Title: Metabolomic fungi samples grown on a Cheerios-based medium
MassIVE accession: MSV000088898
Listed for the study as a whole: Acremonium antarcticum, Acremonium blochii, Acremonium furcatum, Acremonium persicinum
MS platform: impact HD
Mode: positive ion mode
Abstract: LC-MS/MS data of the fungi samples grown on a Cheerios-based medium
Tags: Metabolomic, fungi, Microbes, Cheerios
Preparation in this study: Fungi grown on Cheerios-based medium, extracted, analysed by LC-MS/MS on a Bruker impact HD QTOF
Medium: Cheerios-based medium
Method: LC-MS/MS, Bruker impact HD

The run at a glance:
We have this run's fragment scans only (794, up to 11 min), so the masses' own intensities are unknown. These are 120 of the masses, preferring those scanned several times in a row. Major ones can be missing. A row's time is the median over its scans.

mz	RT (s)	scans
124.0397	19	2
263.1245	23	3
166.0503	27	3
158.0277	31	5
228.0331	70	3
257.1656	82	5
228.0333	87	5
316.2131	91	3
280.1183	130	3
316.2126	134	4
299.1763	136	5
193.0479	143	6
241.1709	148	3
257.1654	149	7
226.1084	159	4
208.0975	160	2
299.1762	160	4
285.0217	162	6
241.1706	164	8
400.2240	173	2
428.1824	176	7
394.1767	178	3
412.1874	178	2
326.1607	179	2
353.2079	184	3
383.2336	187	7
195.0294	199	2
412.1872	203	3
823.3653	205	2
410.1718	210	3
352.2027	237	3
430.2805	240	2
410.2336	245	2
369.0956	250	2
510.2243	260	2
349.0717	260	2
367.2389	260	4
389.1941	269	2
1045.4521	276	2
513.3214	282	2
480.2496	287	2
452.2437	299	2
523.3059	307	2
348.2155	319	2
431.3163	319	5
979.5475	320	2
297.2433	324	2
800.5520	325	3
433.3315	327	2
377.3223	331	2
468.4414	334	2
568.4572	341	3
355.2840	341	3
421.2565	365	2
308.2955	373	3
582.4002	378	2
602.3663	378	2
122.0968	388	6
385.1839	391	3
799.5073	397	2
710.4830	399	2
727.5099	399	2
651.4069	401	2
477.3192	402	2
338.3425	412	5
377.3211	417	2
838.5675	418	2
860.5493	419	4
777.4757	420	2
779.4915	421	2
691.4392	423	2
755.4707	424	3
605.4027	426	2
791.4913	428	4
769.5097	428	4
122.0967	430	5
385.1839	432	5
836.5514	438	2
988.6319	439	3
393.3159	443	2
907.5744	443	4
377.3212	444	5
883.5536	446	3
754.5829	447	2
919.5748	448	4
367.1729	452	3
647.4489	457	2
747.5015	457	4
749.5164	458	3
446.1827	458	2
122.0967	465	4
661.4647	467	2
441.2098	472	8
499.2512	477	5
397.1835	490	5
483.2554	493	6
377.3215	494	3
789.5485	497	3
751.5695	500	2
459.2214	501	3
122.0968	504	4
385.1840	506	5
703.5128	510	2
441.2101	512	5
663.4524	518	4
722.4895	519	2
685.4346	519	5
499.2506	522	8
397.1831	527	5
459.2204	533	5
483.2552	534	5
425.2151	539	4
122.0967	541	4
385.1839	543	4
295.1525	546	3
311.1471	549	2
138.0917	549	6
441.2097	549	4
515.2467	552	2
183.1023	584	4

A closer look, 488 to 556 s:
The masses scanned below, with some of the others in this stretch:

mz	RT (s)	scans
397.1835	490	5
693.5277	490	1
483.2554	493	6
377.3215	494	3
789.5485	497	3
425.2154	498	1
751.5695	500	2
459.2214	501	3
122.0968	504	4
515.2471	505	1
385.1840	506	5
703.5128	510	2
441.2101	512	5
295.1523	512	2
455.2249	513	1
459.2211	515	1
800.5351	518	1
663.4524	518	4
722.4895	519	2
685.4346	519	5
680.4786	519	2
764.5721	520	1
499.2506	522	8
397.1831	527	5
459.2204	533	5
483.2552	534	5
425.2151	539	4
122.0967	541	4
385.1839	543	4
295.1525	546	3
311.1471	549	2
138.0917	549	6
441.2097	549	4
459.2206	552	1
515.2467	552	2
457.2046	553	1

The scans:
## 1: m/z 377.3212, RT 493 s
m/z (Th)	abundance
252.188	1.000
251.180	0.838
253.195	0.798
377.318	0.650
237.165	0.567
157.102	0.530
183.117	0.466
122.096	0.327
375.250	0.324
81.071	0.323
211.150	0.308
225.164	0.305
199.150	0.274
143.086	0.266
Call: Formula candidates: C28H41+ 0.81. If C28H41+: peaks explained: 253.195 C19H25+, 251.180 C19H23+, 237.165 C18H21+.

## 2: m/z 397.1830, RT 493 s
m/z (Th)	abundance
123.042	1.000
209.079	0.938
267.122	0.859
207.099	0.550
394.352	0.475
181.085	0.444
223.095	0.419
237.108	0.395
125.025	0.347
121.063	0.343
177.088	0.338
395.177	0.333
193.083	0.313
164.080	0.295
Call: Likely formula C18H30O8 ([M+Na]+, ion C18H30NaO8+). A better scan would help confirm this. Confidence 0.80.

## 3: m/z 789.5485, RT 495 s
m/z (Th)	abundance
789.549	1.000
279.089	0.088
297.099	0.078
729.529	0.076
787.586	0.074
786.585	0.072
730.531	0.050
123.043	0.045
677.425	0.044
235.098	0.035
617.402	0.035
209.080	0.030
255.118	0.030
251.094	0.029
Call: Losses from the precursor: C2H4O2 to 729.529.

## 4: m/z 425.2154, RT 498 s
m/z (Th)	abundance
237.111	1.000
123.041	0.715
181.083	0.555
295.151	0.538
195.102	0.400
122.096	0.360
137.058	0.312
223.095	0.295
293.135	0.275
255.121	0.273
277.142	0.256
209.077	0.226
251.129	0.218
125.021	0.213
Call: Likely formula C20H34O8 ([M+Na]+, ion C20H34NaO8+). A better scan would help confirm this. Confidence 0.86.

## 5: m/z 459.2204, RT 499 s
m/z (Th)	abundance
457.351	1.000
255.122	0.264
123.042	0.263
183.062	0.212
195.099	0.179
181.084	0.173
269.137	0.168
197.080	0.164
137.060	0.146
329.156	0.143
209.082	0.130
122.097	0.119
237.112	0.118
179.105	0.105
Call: Probably not a sample metabolite as such: magnesium adduct ion, MgC16H38N3O8Cl+. Confidence 0.85.

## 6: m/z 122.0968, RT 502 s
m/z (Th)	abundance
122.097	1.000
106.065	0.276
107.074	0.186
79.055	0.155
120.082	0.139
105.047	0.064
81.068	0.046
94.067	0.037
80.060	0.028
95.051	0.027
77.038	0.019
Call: Peaks explained: 106.065 C7H8N+, 79.055 C6H7+, 77.038 C6H5+. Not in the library, but it fragments like 3,5-Dimethylpyridine (Cc1cncc(C)c1) offset by +14.0157 = +CH2. So [M+H]+ of C8H11N. Suggests one more CH2 (methylated form or homolog). The formula is firmer than the structure.

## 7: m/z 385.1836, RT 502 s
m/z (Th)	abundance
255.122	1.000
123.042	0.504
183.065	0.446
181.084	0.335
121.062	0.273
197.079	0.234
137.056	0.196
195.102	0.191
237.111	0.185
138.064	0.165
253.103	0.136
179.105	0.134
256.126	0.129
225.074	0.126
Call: Fragments: 255.122 C11H20NaO5+, 183.065 C9H11O4+, 123.042 C5H8NaO2+. Ion formula probably C17H30NaO8+. Confidence 0.60.

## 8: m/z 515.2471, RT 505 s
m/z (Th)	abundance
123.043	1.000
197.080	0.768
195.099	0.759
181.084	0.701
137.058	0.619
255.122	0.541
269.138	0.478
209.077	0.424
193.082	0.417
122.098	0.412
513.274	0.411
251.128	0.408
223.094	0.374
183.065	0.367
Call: Ion formula probably C23H40NaO11+. A better scan would help confirm this. Confidence 0.75.

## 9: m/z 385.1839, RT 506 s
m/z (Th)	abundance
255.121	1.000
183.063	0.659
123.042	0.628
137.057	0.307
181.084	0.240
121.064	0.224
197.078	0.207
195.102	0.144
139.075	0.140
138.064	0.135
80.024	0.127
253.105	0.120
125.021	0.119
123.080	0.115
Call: Fragments: 255.121 C11H20NaO5+, 183.063 C7H12NaO4+, 123.042 C5H8NaO2+. Ion formula probably C17H30NaO8+. Confidence 0.60.

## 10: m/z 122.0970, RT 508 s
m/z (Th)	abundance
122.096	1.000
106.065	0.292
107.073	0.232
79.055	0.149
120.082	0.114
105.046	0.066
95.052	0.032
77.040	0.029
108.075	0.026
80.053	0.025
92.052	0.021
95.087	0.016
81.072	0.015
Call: Assigned product ions: 106.065 C7H8N+, 79.055 C6H7+, 77.040 C6H5+. Likely formula C8H11N ([M+H]+, ion C8H12N+). Confidence 0.89.
Candidates for C8H11N [M+H]+, with the chance of each:
  0.21 2,4,6-Trimethylpyridine, Cc1cc(C)nc(C)c1
  0.04 3,5-Xylidine, Cc1cc(C)cc(N)c1
  0.03 2,3-Xylidine, Cc1cccc(N)c1C
  0.03 2,4-Dimethylaniline, Cc1ccc(N)c(C)c1
  0.69 none of these

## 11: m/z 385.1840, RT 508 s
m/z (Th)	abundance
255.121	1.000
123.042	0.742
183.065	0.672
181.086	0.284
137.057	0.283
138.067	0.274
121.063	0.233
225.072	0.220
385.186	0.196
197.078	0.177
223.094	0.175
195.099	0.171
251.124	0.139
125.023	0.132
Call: Fragments: 255.121 C11H20NaO5+, 181.086 C10H13O3+, 137.057 C6H10NaO2+, 123.042 C5H8NaO2+. Ion formula probably C17H30NaO8+. Confidence 0.60.

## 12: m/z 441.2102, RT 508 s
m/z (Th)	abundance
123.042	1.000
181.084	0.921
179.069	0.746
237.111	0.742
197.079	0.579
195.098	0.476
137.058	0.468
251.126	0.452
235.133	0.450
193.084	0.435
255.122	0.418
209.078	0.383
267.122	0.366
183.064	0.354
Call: Likely formula C20H34O9 ([M+Na]+, ion C20H34NaO9+). A better scan would help confirm this. Confidence 0.81.

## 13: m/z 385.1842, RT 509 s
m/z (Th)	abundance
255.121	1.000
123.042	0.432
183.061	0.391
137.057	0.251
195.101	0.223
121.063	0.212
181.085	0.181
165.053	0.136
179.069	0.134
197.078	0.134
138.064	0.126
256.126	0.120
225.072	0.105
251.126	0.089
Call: Fragment formulas: 255.121 C11H20NaO5+, 123.042 C5H8NaO2+. Ion formula probably C17H30NaO8+. Confidence 0.60.

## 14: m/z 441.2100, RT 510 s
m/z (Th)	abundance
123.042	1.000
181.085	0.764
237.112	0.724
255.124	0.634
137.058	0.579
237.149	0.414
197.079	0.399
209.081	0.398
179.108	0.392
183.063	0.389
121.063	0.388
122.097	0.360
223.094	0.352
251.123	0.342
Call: Likely formula C20H34O9 ([M+Na]+, ion C20H34NaO9+). A better scan would help confirm this. Confidence 0.81.

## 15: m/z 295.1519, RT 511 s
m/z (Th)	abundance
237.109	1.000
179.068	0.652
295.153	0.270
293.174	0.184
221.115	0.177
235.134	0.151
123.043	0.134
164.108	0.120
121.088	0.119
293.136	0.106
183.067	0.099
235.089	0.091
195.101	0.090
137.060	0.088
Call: Ion formula probably C14H24NaO5+. A better scan would help confirm this. Confidence 0.77.
Candidates for C14H24O5 [M+Na]+, with the chance of each:
  0.12 1,2-bis[(4S)-2,2-dimethyl-1,3-dioxolan-4-yl]but-3-en-2-ol, C=CC(O)(CC1COC(C)(C)O1)C1COC(C)(C)O1
  0.88 none of these

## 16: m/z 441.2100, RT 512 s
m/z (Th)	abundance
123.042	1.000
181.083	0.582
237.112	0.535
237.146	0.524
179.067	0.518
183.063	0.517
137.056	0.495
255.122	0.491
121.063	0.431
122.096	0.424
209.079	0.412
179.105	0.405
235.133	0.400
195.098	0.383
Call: Likely formula C20H34O9 ([M+Na]+, ion C20H34NaO9+). A better scan would help confirm this. Confidence 0.81.

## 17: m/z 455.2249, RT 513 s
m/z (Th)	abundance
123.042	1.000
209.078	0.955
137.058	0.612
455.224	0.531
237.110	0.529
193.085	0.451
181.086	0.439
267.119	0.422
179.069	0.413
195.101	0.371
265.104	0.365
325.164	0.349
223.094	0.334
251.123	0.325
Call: Likely formula C21H36O9 ([M+Na]+, ion C21H36NaO9+). A better scan would help confirm this. Confidence 0.72.

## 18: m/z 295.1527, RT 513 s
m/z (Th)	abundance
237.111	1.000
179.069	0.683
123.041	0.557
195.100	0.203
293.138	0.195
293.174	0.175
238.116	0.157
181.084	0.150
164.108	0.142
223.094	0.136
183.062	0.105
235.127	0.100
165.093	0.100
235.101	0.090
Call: Fragments with one fitting formula: 164.108 C10H14NO+.

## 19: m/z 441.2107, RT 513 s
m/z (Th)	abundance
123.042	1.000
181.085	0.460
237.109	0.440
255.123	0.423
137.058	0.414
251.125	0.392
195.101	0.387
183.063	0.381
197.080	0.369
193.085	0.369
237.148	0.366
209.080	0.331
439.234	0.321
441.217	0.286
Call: Likely formula C20H34O9 ([M+Na]+, ion C20H34NaO9+). A better scan would help confirm this. Confidence 0.81.

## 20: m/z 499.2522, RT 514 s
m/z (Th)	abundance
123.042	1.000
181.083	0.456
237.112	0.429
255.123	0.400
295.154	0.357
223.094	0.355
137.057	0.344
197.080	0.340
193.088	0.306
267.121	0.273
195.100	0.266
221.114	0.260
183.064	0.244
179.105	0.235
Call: Unassigned.

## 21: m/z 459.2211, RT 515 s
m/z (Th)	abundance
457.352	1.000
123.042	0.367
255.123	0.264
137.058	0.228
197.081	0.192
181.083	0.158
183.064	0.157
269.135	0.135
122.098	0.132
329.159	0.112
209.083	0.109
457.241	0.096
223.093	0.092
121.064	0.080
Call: Probably not a sample metabolite as such: magnesium adduct ion, MgC16H38N3O8Cl+. Confidence 0.85.

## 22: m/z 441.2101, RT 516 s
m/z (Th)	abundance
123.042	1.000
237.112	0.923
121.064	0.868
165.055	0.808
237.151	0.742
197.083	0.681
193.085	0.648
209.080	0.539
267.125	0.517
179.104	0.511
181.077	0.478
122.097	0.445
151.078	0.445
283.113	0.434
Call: Composition C20H34NaO9+; not identified further. A better scan would help confirm this.

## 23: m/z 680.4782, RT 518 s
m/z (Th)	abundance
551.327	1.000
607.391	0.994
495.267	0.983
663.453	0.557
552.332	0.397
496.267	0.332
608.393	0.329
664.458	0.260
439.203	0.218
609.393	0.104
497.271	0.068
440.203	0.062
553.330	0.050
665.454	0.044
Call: Losses from the precursor: NH3 to 663.453. Assigned product ions: 663.453 C42H64O4P+, 607.391 C38H56O4P+, 495.267 C30H40O4P+, 439.203 C26H32O4P+. Ion formula probably C42H67NO4P+. Confidence 0.86. Likely class: Organic phosphoric acids and derivatives.

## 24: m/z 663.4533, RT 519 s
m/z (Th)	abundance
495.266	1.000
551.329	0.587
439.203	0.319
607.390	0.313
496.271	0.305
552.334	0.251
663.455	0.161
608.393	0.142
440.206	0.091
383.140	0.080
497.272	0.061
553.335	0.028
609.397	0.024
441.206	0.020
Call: Fragments: 551.329 C34H48O4P+, 495.266 C30H40O4P+, 439.203 C26H32O4P+. Putatively Tris(2,4-di-tert-butylphenyl)phosphate (C42H63O4P, [M+H]+): P(=O)(Oc1ccc(C(C)(C)C)cc1C(C)(C)C)(Oc1ccc(C(C)(C)C)cc1C(C)(C)C)Oc1ccc(C(C)(C)C)cc1C(C)(C)C. Class: Organic acids and derivatives > Organic phosphoric acids and derivatives.

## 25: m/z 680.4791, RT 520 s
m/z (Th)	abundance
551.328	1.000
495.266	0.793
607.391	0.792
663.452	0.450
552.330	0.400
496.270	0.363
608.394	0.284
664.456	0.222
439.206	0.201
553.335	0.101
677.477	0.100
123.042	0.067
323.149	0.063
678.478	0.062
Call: Elutes with scan 24, and the two masses fit one molecule, C42H63O4P, as [M+H]+ there and [M+NH4]+ here. Losses from the precursor: NH3 to 663.452. Fragment formulas: 607.391 C38H56O4P+, 551.328 C34H48O4P+, 495.266 C30H40O4P+. [M+NH4]+ of C42H63O4P, probably Tris(2,4-di-tert-butylphenyl)phosphate, CC(C)(C)c1ccc(OP(=O)(Oc2ccc(C(C)(C)C)cc2C(C)(C)C)Oc2ccc(C(C)(C)C)cc2C(C)(C)C)c(C(C)(C)C)c1. Confidence 0.78. Likely class: Organic phosphoric acids and derivatives.
Candidates for C42H63O4P [M+NH4]+, with the chance of each:
  0.78 Tris(2,4-di-tert-butylphenyl)phosphate, CC(C)(C)c1ccc(OP(=O)(Oc2ccc(C(C)(C)C)cc2C(C)(C)C)Oc2ccc(C(C)(C)C)cc2C(C)(C)C)c(C(C)(C)C)c1
  0.22 none of these

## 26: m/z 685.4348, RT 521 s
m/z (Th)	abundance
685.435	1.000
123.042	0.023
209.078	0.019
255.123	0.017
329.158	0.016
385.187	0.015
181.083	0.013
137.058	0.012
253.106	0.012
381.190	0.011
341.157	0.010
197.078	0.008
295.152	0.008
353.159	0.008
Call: Appears at about the same time as scan 24, and together they fit one molecule, C42H63O4P, as [M+H]+ there and [M+Na]+ here. The ion is then C42H63NaO4P+.

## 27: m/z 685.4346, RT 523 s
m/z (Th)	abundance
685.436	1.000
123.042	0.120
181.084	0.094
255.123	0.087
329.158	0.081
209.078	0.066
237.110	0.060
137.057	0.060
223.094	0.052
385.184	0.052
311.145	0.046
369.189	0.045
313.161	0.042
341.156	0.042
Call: Comes out with scan 24, and the two masses fit one molecule, C42H63O4P, as [M+H]+ there and [M+Na]+ here. The ion is then C42H63NaO4P+.

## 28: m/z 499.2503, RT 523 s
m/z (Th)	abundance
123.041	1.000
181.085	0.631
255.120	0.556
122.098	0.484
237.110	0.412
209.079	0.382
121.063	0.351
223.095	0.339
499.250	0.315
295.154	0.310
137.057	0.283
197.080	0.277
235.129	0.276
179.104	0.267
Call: Unassigned.

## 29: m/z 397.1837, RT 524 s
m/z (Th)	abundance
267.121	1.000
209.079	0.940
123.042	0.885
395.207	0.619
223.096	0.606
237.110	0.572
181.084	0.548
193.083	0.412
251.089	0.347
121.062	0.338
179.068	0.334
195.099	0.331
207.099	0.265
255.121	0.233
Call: Likely formula C18H30O8 ([M+Na]+, ion C18H30NaO8+). A better scan would help confirm this. Confidence 0.84.

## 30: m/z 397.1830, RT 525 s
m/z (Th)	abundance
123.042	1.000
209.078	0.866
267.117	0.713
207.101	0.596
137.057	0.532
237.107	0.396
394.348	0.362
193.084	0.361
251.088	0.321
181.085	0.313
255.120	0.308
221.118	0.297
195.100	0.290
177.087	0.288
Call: Composition C18H30NaO8+; not identified further. A better scan would help confirm this.

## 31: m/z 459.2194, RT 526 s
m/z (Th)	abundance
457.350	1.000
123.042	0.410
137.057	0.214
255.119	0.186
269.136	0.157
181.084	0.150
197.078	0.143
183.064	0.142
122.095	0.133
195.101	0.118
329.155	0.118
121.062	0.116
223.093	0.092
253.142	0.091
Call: Probably not a sample metabolite as such: magnesium adduct ion, MgC16H38N3O8Cl+. Confidence 0.85.

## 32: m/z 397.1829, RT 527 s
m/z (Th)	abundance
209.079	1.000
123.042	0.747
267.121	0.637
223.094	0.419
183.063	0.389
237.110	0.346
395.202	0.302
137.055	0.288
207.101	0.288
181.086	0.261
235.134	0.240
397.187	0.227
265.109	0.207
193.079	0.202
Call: Likely formula C18H30O8 ([M+Na]+, ion C18H30NaO8+). A better scan would help confirm this. Confidence 0.79.

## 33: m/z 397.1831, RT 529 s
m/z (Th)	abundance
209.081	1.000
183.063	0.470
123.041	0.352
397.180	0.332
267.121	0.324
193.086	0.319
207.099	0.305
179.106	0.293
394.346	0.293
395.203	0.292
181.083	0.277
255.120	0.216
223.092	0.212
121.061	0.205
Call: Likely formula C18H30O8 ([M+Na]+, ion C18H30NaO8+). A better scan would help confirm this. Confidence 0.79.

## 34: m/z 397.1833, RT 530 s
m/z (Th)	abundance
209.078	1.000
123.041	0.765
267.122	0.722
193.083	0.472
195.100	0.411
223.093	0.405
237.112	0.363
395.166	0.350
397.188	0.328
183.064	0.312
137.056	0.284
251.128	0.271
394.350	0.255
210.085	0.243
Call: Composition C18H30NaO8+; not identified further. A better scan would help confirm this.

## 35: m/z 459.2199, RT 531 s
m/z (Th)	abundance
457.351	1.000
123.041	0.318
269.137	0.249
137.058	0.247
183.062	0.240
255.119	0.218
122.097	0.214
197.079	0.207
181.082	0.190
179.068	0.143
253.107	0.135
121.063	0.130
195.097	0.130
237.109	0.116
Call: Probably not a sample metabolite as such: magnesium adduct ion, MgC16H38N3O8Cl+. Confidence 0.85.

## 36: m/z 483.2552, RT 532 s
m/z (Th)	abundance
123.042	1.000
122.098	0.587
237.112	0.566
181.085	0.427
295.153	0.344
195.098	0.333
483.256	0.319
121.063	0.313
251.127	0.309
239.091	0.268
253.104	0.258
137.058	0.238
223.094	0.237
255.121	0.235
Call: Ion formula probably C23H40NaO9+. A better scan would help confirm this. Confidence 0.51.

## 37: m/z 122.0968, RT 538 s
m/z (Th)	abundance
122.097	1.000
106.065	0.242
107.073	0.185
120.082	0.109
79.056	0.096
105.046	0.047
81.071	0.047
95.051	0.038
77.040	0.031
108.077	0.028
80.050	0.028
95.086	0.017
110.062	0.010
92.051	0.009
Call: Fragment formulas: 106.065 C7H8N+, 95.086 C7H11+, 81.071 C6H9+, 80.050 C5H6N+. Likely formula C8H11N ([M+H]+, ion C8H12N+). Confidence 1.00. Likely class: Pyridines and derivatives.
Candidates for C8H11N [M+H]+, with the chance of each:
  0.38 2,4,6-Trimethylpyridine, Cc1cc(C)nc(C)c1
  0.04 2,3,6-trimethylpyridine, Cc1ccc(C)c(C)n1
  0.58 none of these

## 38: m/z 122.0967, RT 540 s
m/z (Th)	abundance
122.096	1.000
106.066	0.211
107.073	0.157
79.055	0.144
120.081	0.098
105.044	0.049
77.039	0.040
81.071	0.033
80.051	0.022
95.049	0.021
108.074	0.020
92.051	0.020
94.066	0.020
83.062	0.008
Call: Peaks explained: 106.066 C7H8N+, 79.055 C6H7+, 77.039 C6H5+. Composition C8H12N+; not identified further. Confidence 1.00. Likely class: Pyridines and derivatives.

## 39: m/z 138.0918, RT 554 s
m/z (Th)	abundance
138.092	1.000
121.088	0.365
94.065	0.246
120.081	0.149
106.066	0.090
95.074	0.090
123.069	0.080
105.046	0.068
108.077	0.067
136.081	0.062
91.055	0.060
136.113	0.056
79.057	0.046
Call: Fragments: 120.081 C8H10N+, 106.066 C7H8N+, 94.065 C6H8N+, 91.055 C7H7+. Likely formula C8H11NO ([M+H]+, ion C8H12NO+). Confidence 0.90.

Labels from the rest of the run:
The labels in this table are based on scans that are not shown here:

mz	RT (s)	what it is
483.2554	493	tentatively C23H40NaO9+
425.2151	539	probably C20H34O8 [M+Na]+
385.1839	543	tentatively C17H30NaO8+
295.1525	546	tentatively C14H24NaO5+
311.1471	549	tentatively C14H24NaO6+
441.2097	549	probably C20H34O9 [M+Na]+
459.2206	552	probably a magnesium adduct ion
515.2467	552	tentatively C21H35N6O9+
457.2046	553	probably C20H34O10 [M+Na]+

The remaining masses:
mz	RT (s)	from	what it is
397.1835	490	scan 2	probably C18H30O8 [M+Na]+
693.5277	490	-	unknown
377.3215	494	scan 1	unknown
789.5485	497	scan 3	unknown
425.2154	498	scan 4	probably C20H34O8 [M+Na]+
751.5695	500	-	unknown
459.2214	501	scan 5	probably a magnesium adduct ion
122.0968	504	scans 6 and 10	probably C8H11N [M+H]+
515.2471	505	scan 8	tentatively C23H40NaO11+
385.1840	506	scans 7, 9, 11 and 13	tentatively C17H30NaO8+
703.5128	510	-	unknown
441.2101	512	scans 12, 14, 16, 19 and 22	probably C20H34O9 [M+Na]+
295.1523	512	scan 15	tentatively C14H24NaO5+
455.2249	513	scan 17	probably C21H36O9 [M+Na]+
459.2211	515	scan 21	probably a magnesium adduct ion
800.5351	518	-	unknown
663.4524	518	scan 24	putatively Tris(2,4-di-tert-butylphenyl)phosphate, C42H63O4P [M+H]+, usually a lab contaminant
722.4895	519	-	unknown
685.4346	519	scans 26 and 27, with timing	probably [M+Na]+ of the molecule that gives 663.4524 (putatively Tris(2,4-di-tert-butylphenyl)phosphate), usually a lab contaminant
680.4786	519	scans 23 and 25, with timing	probably [M+NH4]+ of the molecule that gives 663.4524 (putatively Tris(2,4-di-tert-butylphenyl)phosphate), usually a lab contaminant
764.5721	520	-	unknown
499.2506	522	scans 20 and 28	unknown
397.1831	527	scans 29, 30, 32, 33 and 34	probably C18H30O8 [M+Na]+
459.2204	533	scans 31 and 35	probably a magnesium adduct ion
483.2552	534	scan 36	tentatively C23H40NaO9+
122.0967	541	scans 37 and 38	probably C8H11N [M+H]+
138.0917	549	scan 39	probably C8H11NO [M+H]+

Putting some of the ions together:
- At 518 s, 3 masses probably come from one molecule, putatively Tris(2,4-di-tert-butylphenyl)phosphate (C42H63O4P), usually a lab contaminant: 663.4524 [M+H]+, 685.4346 [M+Na]+ and 680.4786 [M+NH4]+.